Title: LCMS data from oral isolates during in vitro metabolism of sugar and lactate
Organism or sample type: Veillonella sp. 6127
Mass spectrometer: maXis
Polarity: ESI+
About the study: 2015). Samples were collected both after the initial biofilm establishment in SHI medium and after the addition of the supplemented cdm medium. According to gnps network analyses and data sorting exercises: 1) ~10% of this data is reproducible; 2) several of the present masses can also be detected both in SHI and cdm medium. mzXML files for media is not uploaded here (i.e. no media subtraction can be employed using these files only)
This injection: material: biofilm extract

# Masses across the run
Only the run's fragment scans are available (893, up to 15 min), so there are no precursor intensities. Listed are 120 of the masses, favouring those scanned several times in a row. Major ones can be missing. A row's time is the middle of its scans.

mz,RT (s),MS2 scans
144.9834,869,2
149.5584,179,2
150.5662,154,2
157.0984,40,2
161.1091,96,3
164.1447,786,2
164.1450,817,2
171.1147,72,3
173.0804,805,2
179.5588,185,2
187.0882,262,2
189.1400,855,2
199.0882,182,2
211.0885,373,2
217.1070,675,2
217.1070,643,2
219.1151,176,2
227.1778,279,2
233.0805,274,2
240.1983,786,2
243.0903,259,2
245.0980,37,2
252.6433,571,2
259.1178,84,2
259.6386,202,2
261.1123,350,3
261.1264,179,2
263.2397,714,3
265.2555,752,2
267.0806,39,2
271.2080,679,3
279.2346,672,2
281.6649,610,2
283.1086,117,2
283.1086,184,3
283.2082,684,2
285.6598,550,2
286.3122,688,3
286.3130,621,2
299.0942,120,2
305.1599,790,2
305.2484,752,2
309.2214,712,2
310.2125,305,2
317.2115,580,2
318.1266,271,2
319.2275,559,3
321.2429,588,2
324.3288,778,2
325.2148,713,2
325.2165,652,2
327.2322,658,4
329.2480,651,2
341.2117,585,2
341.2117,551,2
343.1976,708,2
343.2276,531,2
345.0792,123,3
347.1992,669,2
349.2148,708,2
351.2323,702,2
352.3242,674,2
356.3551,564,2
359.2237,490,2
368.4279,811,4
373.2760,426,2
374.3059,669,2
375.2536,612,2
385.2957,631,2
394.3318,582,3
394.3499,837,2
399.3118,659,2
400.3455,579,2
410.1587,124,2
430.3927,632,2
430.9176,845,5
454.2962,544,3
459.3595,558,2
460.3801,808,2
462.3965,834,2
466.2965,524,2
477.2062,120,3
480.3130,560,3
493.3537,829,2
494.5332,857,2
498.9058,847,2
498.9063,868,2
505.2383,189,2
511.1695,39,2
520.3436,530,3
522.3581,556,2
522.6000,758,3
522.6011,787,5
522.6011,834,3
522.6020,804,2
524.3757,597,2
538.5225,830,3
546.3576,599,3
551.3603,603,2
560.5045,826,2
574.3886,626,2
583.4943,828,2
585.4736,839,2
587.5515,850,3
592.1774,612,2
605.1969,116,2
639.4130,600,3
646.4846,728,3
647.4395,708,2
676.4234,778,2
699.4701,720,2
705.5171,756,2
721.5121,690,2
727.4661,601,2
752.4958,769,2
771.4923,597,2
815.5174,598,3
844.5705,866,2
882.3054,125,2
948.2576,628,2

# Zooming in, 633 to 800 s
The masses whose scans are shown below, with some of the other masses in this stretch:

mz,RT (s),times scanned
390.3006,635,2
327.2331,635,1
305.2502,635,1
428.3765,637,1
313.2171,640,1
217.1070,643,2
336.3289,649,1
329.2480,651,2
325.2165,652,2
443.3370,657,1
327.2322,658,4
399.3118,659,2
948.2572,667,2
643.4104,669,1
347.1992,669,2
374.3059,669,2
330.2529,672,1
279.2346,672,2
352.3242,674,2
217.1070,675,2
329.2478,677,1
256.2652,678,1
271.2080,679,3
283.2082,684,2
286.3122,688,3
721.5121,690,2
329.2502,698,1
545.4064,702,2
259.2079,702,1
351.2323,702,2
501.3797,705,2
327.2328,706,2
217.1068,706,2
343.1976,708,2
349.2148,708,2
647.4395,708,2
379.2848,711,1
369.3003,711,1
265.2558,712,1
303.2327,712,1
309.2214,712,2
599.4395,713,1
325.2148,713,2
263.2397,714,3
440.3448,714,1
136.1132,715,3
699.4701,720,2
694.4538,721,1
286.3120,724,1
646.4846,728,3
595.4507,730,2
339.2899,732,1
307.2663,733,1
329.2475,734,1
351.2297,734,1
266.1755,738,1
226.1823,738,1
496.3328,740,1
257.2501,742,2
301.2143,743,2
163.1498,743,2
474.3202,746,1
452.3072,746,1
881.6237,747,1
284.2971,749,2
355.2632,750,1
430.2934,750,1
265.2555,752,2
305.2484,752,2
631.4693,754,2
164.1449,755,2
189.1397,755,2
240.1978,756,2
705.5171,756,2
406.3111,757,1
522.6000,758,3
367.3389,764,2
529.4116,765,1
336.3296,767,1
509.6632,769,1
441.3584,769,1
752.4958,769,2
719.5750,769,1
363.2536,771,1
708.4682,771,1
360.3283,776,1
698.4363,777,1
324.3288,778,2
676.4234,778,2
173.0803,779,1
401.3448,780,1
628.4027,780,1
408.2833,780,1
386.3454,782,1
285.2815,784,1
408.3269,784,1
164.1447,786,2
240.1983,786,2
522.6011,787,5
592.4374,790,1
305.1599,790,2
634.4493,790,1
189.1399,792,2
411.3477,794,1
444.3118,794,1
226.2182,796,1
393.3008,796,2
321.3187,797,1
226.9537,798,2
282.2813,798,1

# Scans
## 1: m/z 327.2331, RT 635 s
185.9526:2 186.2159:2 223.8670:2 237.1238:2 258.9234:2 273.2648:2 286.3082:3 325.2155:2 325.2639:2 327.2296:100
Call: The ion is C20H32NaO2+. This ion alone may not settle the call.

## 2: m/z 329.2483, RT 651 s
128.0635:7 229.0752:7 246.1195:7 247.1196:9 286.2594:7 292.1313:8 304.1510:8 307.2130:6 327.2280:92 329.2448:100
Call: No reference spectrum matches. Formula candidates: C22H33O2+ 0.08.

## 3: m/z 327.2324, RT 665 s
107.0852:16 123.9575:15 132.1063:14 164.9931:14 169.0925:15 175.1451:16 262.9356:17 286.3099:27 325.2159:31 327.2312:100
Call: Best ion formula, uncertain: C20H32NaO2+. This ion alone may not settle the call.

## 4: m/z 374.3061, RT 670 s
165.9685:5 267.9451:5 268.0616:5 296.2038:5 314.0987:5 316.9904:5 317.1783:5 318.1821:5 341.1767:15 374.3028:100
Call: Best ion formula, uncertain: C22H41NNaO2+. This ion alone may not settle the call.

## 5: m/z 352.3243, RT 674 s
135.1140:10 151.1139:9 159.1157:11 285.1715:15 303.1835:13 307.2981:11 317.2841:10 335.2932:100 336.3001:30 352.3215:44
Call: Best ion formula, uncertain: C22H42NO2+. (p = 0.60).
Peaks:
  159.1157 C12H15+
  307.2981 C21H39O+ (loss of CH3NO)
  317.2841 C22H37O+ (loss of H2O + NH3)
  335.2932 C22H39O2+ (loss of NH3)
  352.3215 precursor

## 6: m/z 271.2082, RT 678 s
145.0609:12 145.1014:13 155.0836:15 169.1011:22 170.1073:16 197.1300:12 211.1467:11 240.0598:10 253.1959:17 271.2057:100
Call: Best ion formula, uncertain: C19H27O+. This scan alone may not settle the call.

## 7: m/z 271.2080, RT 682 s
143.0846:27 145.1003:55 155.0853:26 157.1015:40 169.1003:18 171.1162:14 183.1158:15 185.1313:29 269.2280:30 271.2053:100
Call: Best ion formula, uncertain: C19H27O+. (p = 0.59).
Peaks:
  143.0846 C11H11+ (loss of C8H16O)
  145.1003 C11H13+ (loss of C8H14O)
  155.0853 C12H11+ (loss of C7H16O)
  157.1015 C12H13+ (loss of C7H14O)
  169.1003 C13H13+ (loss of C6H14O)
  171.1162 C13H15+ (loss of C6H12O)
  183.1158 C14H15+ (loss of C5H12O)
  185.1313 C14H17+ (loss of C5H10O)
  271.2053 precursor

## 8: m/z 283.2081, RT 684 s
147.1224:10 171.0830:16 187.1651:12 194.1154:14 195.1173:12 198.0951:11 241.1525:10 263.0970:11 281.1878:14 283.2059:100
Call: Best ion formula, uncertain: C20H27O+. This scan alone may not settle the call.

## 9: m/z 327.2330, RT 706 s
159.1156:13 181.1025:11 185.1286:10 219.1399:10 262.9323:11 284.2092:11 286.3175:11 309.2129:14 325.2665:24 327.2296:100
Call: Best ion formula, uncertain: C22H31O2+.

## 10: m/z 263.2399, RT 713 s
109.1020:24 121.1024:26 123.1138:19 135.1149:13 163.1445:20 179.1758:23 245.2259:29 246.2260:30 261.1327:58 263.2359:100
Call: Best ion formula, uncertain: C18H31O+.

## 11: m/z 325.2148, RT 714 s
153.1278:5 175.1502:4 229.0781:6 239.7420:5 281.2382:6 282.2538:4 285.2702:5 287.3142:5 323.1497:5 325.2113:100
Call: Best ion formula, uncertain: C20H30NaO2+. This ion alone may not settle the call.

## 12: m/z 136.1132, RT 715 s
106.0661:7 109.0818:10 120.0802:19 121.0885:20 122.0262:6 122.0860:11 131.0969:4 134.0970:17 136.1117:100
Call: The ion is C9H14N+.

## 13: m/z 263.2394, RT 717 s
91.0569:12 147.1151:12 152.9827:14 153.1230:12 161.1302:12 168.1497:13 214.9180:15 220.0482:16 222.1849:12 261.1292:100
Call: Best ion formula, uncertain: C18H31O+. This scan alone may not settle the call. Much of the strong signal is not assigned to this ion.

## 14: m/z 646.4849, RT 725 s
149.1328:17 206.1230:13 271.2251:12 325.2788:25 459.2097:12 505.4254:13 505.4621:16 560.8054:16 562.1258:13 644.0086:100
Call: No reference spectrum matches. No formula scored well. Losses from the precursor: C2H8NO4P to 505.4621. Low-mass fragments fit 149.1328 C11H17+.

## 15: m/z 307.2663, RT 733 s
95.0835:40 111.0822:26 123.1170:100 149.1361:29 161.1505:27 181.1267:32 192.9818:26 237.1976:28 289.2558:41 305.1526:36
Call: Best ion formula, uncertain: C20H35O2+.

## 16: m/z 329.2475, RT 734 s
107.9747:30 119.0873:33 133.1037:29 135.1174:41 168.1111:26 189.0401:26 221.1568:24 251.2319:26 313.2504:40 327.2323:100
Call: Best ion formula, uncertain: C20H34NaO2+. This ion alone may not settle the call.

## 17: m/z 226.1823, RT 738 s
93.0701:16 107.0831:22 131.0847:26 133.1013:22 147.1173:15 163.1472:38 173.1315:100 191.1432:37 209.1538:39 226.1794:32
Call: The ion is C13H24NO2+. (p = 1.00).
Peaks:
  93.0701 C7H9+ (loss of C6H15NO2)
  131.0847 C10H11+
  133.1013 C10H13+
  147.1173 C11H15+
  163.1472 C12H19+ (loss of CH5NO2)
  173.1315 C13H17+ (loss of 2 H2O + NH3)
  191.1432 C13H19O+ (loss of H2O + NH3)
  209.1538 C13H21O2+ (loss of NH3)
  226.1794 precursor

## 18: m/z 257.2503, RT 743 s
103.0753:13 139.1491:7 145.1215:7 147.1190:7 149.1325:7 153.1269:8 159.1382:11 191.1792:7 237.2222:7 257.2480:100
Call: Best ion formula, uncertain: C16H33O2+.

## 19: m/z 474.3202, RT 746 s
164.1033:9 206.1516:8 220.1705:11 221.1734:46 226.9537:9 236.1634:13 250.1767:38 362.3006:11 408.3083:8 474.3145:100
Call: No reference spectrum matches. Formula candidates: C28H44NO5+ 0.12.

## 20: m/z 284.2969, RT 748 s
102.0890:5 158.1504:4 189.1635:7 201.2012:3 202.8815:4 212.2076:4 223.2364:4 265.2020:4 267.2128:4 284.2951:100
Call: Best ion formula, uncertain: C18H38NO+. This scan alone may not settle the call.

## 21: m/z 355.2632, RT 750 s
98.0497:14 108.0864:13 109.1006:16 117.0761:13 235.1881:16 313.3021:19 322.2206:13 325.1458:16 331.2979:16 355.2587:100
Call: Best ion formula, uncertain: C22H36NaO2+. This ion alone may not settle the call. Much of the strong signal is not assigned to this ion.

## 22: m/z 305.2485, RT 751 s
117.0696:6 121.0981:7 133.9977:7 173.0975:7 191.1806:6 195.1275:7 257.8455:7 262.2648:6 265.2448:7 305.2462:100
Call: The ion is C18H34NaO2+. This ion alone may not settle the call.

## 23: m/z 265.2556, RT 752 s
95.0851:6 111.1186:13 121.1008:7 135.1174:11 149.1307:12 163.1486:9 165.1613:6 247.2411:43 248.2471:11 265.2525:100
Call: Best ion formula, uncertain: C18H33O+. (p = 0.86).
Peaks:
  95.0851 C7H11+ (loss of C11H22O)
  121.1008 C9H13+ (loss of C9H20O)
  135.1174 C10H15+ (loss of C8H18O)
  149.1307 C11H17+ (loss of C7H16O)
  163.1486 C12H19+ (loss of C6H14O)
  247.2411 C18H31+ (loss of H2O)
  265.2525 precursor

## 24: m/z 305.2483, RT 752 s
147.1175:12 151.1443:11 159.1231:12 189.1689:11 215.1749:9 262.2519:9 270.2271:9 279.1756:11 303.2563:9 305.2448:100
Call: The ion is C18H34NaO2+. This ion alone may not settle the call.

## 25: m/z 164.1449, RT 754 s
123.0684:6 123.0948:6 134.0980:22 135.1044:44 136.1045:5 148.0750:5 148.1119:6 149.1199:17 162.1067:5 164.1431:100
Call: Ion C11H18N+, likely [M+H]+ of C11H17N; structure open. This scan alone may not settle the call. (p = 0.91).
Peaks:
  134.0980 C9H12N+ (loss of C2H6)
  148.1119 C10H14N+ (loss of CH4)
  164.1431 precursor

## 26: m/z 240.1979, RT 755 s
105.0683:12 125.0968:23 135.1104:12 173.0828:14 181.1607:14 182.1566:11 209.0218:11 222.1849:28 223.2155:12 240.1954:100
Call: Best ion formula, uncertain: C14H26NO2+. This scan alone may not settle the call.

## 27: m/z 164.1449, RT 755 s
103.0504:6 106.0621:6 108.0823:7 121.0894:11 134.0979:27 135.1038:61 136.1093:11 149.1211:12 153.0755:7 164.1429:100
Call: Ion C11H18N+, likely [M+H]+ of C11H17N; structure open. This scan alone may not settle the call. (p = 0.91).
Peaks:
  108.0823 C7H10N+ (loss of C4H8)
  134.0979 C9H12N+ (loss of C2H6)
  164.1429 precursor

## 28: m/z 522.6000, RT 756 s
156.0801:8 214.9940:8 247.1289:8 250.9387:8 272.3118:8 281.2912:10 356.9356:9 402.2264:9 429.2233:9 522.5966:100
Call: Best ion formula, uncertain: C36H76N+. This scan alone may not settle the call.

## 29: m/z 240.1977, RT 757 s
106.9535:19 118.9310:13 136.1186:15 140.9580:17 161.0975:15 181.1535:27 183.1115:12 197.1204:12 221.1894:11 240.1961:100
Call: Best ion formula, uncertain: C14H26NO2+. This scan alone may not settle the call. Much of the strong signal is not assigned to this ion.

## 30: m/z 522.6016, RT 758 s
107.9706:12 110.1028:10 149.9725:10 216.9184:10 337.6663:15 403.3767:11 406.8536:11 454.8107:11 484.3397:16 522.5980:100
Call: Best ion formula, uncertain: C36H76N+. This scan alone may not settle the call.

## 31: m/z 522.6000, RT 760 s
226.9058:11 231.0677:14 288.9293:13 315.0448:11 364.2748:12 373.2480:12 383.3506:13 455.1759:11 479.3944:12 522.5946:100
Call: Best ion formula, uncertain: C36H76N+. This scan alone may not settle the call. Much of the strong signal is not assigned to this ion.

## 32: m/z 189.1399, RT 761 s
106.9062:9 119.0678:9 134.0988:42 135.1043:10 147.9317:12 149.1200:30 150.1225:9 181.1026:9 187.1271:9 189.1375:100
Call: The ion is C12H17N2+. This scan alone may not settle the call.

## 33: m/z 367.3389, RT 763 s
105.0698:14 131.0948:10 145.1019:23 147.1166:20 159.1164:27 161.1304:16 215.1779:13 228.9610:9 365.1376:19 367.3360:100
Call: Best ion formula, uncertain: C27H43+. (p = 0.61).
Peaks:
  105.0698 C8H9+
  145.1019 C11H13+
  147.1166 C11H15+
  159.1164 C12H15+
  161.1304 C12H17+
  215.1779 C16H23+ (loss of C11H20)
  367.3360 precursor

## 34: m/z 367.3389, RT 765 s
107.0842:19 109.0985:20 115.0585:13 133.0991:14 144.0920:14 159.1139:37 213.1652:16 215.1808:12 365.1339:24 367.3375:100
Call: Best ion formula, uncertain: C27H43+. This scan alone may not settle the call.

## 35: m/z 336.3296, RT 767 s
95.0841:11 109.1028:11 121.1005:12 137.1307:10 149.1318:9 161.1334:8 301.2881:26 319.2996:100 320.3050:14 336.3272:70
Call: Best ion formula, uncertain: C22H42NO+. This scan alone may not settle the call. (p = 0.68).
Peaks:
  95.0841 C7H11+
  109.1028 C8H13+
  121.1005 C9H13+
  137.1307 C10H17+ (loss of C12H25NO)
  149.1318 C11H17+ (loss of C11H25NO)
  161.1334 C12H17+
  301.2881 C22H37+ (loss of H2O + NH3)
  319.2996 C22H39O+ (loss of NH3)
  336.3272 precursor

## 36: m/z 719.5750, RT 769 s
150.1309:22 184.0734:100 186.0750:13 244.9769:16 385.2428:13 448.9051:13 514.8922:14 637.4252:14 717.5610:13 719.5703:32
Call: Best ion formula, uncertain: C39H80N2O7P+.

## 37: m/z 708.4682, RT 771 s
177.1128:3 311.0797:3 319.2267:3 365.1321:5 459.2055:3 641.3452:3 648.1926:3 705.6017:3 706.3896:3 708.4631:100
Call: Best ion formula, uncertain: C39H67NO8P+. This scan alone may not settle the call.

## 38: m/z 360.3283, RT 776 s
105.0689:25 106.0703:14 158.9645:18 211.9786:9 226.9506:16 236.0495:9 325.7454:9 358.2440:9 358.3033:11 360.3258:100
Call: Best ion formula, uncertain: C22H43NNaO+. This ion alone may not settle the call.

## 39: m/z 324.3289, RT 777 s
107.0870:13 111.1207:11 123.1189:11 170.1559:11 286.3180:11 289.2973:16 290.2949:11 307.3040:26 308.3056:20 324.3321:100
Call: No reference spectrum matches. No formula scored well. Low-mass fragments fit 107.0870 C8H11+.

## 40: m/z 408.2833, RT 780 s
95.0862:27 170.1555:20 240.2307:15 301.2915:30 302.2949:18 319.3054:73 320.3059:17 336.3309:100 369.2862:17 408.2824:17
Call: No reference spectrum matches. No formula scored well. Low-mass fragments fit 170.1555 C10H20NO+, 95.0862 C7H11+.

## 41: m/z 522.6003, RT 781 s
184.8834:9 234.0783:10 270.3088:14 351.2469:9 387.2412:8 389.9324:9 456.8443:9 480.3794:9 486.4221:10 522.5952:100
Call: Best ion formula, uncertain: C36H76N+. This scan alone may not settle the call.

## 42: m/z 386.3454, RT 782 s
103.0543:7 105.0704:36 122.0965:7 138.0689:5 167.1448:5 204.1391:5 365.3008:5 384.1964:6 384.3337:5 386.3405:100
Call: Best ion formula, uncertain: C26H44NO+. (p = 0.65).
Peaks:
  103.0543 C8H7+
  105.0704 C8H9+
  122.0965 C8H12N+
  204.1391 C13H18NO+ (loss of C13H26)
  386.3405 precursor

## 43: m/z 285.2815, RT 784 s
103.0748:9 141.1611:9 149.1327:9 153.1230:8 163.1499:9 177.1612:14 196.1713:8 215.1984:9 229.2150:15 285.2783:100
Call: Best ion formula, uncertain: C18H37O2+. This scan alone may not settle the call.

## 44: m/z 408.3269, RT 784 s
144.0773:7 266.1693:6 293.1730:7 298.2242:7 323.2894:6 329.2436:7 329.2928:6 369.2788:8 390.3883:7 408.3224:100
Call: Best ion formula, uncertain: C21H47NO4P+. This scan alone may not settle the call.

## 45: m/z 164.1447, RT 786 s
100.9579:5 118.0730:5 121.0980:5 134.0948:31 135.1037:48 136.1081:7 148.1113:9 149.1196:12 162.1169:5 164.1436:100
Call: Ion C11H18N+, likely [M+H]+ of C11H17N; structure open. This scan alone may not settle the call. (p = 0.91).
Peaks:
  134.0948 C9H12N+ (loss of C2H6)
  148.1113 C10H14N+ (loss of CH4)
  164.1436 precursor

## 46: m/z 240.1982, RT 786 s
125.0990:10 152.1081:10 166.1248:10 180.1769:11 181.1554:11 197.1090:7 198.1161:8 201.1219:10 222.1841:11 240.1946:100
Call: Best ion formula, uncertain: C14H26NO2+. This scan alone may not settle the call.

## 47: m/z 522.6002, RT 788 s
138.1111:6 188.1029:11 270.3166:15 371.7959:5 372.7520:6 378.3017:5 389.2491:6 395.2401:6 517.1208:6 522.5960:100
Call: Best ion formula, uncertain: C36H76N+.

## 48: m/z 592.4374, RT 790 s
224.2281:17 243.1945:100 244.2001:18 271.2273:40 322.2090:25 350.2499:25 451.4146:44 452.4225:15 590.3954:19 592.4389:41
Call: A weak lead: PE O-26:1, C31H62NO7P, [M+H]+. (p = 0.58).
Peaks:
  243.1945 C14H27O3+
  271.2273 C16H31O3+
  451.4146 C29H55O3+ (loss of C2H8NO4P)
  592.4389 precursor

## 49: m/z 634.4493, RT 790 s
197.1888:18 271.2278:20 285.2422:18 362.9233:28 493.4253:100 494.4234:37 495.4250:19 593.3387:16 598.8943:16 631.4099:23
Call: [M+H]+ of PE 28:1, C33H64NO8P (rule-based lipid annotation).
Peaks:
  197.1888 C13H25O+
  271.2278 C16H31O3+
  285.2422 C17H33O3+
  493.4253 C31H57O4+ (loss of C2H8NO4P)

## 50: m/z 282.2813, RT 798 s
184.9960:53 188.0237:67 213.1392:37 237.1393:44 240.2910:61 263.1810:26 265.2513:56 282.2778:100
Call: Best ion formula, uncertain: C18H36NO+. May be an in-source fragment. Much of the strong signal is not assigned to this ion.

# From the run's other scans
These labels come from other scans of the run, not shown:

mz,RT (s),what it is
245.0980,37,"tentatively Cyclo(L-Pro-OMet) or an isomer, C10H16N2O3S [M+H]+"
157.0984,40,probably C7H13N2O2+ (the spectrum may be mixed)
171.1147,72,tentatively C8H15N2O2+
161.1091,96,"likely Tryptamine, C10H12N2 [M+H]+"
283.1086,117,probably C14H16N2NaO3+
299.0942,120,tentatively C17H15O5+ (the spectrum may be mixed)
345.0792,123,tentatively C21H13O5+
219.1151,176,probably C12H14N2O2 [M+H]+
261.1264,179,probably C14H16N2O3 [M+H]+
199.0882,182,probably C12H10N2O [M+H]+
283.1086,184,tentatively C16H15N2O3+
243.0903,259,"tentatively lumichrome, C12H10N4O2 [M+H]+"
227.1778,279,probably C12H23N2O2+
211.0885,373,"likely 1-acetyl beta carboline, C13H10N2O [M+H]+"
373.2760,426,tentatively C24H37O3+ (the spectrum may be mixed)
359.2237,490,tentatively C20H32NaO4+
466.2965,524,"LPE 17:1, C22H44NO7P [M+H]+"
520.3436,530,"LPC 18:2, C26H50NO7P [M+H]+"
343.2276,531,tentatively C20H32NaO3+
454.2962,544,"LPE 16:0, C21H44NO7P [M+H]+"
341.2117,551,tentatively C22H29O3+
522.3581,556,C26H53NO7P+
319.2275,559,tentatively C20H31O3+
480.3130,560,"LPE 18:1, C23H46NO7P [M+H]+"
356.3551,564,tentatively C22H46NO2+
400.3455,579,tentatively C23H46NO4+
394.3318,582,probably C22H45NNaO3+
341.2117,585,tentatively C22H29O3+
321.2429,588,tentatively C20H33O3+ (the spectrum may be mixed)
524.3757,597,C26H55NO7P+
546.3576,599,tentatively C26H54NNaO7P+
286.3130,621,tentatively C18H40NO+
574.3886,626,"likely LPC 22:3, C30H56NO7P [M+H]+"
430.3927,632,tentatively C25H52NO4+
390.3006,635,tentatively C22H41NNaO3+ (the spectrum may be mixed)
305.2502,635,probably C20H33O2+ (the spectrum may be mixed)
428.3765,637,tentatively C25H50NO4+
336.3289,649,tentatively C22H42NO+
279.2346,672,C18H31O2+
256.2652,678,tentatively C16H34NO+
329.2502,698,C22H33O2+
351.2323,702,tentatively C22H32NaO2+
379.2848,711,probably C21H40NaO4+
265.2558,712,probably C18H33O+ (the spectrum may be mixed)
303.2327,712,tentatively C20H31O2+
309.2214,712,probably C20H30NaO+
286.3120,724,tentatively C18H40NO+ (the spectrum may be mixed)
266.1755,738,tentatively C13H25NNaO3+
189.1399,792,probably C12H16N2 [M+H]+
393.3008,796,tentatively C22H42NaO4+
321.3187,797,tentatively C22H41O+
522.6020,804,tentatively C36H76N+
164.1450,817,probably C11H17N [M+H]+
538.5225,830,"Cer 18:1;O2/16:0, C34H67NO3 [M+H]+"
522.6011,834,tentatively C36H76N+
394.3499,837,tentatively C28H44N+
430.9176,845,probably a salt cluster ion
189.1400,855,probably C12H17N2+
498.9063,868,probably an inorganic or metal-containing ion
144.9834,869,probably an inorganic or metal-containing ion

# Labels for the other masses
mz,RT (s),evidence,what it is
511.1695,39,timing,probably [2M+Na]+ of the molecule that gives 245.0980 (tentatively Cyclo(L-Pro-OMet) or an isomer)
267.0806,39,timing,probably [M+Na]+ of the molecule that gives 245.0980 (tentatively Cyclo(L-Pro-OMet) or an isomer)
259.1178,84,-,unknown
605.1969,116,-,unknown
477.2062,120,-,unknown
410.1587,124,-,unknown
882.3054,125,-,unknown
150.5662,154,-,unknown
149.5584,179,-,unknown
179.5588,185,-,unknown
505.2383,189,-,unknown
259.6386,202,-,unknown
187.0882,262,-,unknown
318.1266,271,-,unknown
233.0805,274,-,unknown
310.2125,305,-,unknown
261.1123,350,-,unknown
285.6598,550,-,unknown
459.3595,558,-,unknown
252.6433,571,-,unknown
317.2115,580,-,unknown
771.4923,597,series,"probably an ethoxylated polymer, one of a series with steps of C2H4O"
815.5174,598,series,"probably an ethoxylated polymer, one of a series with steps of C2H4O"
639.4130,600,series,"probably an ethoxylated polymer, one of a series with steps of C2H4O"
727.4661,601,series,"probably an ethoxylated polymer, one of a series with steps of C2H4O"
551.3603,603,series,"probably an ethoxylated polymer, one of a series with steps of C2H4O"
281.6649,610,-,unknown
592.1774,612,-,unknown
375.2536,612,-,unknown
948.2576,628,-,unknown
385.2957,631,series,"probably an ethoxylated polymer, one of a series with steps of C2H4O"
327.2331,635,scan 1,probably C20H32NaO2+
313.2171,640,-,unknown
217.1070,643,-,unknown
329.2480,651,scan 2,unknown
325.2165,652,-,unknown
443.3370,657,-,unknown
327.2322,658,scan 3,tentatively C20H32NaO2+
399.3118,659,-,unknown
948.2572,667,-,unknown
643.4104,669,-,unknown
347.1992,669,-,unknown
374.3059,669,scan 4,tentatively C22H41NNaO2+
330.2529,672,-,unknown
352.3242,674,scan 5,tentatively C22H42NO2+
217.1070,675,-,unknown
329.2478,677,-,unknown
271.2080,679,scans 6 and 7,tentatively C19H27O+
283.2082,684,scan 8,tentatively C20H27O+
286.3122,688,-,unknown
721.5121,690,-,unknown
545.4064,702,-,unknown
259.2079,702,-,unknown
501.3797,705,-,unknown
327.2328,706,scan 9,tentatively C22H31O2+
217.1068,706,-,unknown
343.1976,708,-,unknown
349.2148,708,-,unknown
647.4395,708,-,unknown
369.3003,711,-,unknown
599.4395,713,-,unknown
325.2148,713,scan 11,tentatively C20H30NaO2+
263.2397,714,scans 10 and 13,tentatively C18H31O+
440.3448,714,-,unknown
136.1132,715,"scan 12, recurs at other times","probably C9H14N+ (perhaps background, or a peak's tail)"
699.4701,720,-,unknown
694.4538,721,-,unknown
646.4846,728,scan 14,unknown
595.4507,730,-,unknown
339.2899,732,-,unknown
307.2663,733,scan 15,tentatively C20H35O2+
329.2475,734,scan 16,tentatively C20H34NaO2+
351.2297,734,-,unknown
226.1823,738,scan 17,C13H24NO2+
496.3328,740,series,"probably an ethoxylated polymer, one of a series with steps of C2H4O"
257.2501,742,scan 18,tentatively C16H33O2+
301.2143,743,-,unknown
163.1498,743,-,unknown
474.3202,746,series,"probably an ethoxylated polymer, one of a series with steps of C2H4O"
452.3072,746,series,"probably an ethoxylated polymer, one of a series with steps of C2H4O"
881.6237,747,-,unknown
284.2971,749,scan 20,tentatively C18H38NO+
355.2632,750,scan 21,tentatively C22H36NaO2+ (the spectrum may be mixed)
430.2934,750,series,"probably an ethoxylated polymer, one of a series with steps of C2H4O"
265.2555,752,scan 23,tentatively C18H33O+
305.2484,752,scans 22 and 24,probably C18H34NaO2+
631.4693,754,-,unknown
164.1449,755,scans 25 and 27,probably C11H17N [M+H]+
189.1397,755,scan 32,probably C12H17N2+
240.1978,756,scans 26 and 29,tentatively C14H26NO2+
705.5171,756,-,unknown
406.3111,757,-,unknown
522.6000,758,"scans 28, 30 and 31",tentatively C36H76N+
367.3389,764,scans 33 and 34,tentatively C27H43+
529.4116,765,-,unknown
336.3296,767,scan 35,tentatively C22H42NO+
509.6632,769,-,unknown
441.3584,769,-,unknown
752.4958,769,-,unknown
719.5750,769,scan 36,tentatively C39H80N2O7P+
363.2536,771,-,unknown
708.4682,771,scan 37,tentatively C39H67NO8P+
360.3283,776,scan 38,tentatively C22H43NNaO+
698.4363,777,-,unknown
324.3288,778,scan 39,unknown
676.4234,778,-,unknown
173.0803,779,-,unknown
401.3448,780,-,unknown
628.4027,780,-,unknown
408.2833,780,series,"probably an ethoxylated polymer, one of a series with steps of C2H4O"
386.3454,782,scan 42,tentatively C26H44NO+
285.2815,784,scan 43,tentatively C18H37O2+
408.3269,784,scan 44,tentatively C21H47NO4P+
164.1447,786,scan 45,probably C11H17N [M+H]+
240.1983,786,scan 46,tentatively C14H26NO2+
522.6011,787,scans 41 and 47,tentatively C36H76N+
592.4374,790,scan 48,"tentatively PE O-26:1, C31H62NO7P [M+H]+"
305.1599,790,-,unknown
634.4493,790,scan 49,"PE 28:1, C33H64NO8P [M+H]+"
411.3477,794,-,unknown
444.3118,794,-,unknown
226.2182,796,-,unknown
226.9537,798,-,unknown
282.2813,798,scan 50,tentatively C18H36NO+ (the spectrum may be mixed)
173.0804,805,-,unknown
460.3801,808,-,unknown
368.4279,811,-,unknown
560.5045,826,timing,probably [M+Na]+ of the molecule that gives 538.5225 (Cer 18:1;O2/16:0)
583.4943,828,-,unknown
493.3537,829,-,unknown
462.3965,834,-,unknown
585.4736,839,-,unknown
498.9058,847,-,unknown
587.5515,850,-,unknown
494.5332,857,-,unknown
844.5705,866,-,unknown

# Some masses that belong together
- At 37 s, 3 masses probably come from one molecule, tentatively Cyclo(L-Pro-OMet) or an isomer (C10H16N2O3S): 245.0980 [M+H]+, 267.0806 [M+Na]+ and 511.1695 [2M+Na]+.
- At 830 s, 2 masses probably come from one molecule, Cer 18:1;O2/16:0 (C34H67NO3): 538.5225 [M+H]+ and 560.5045 [M+Na]+.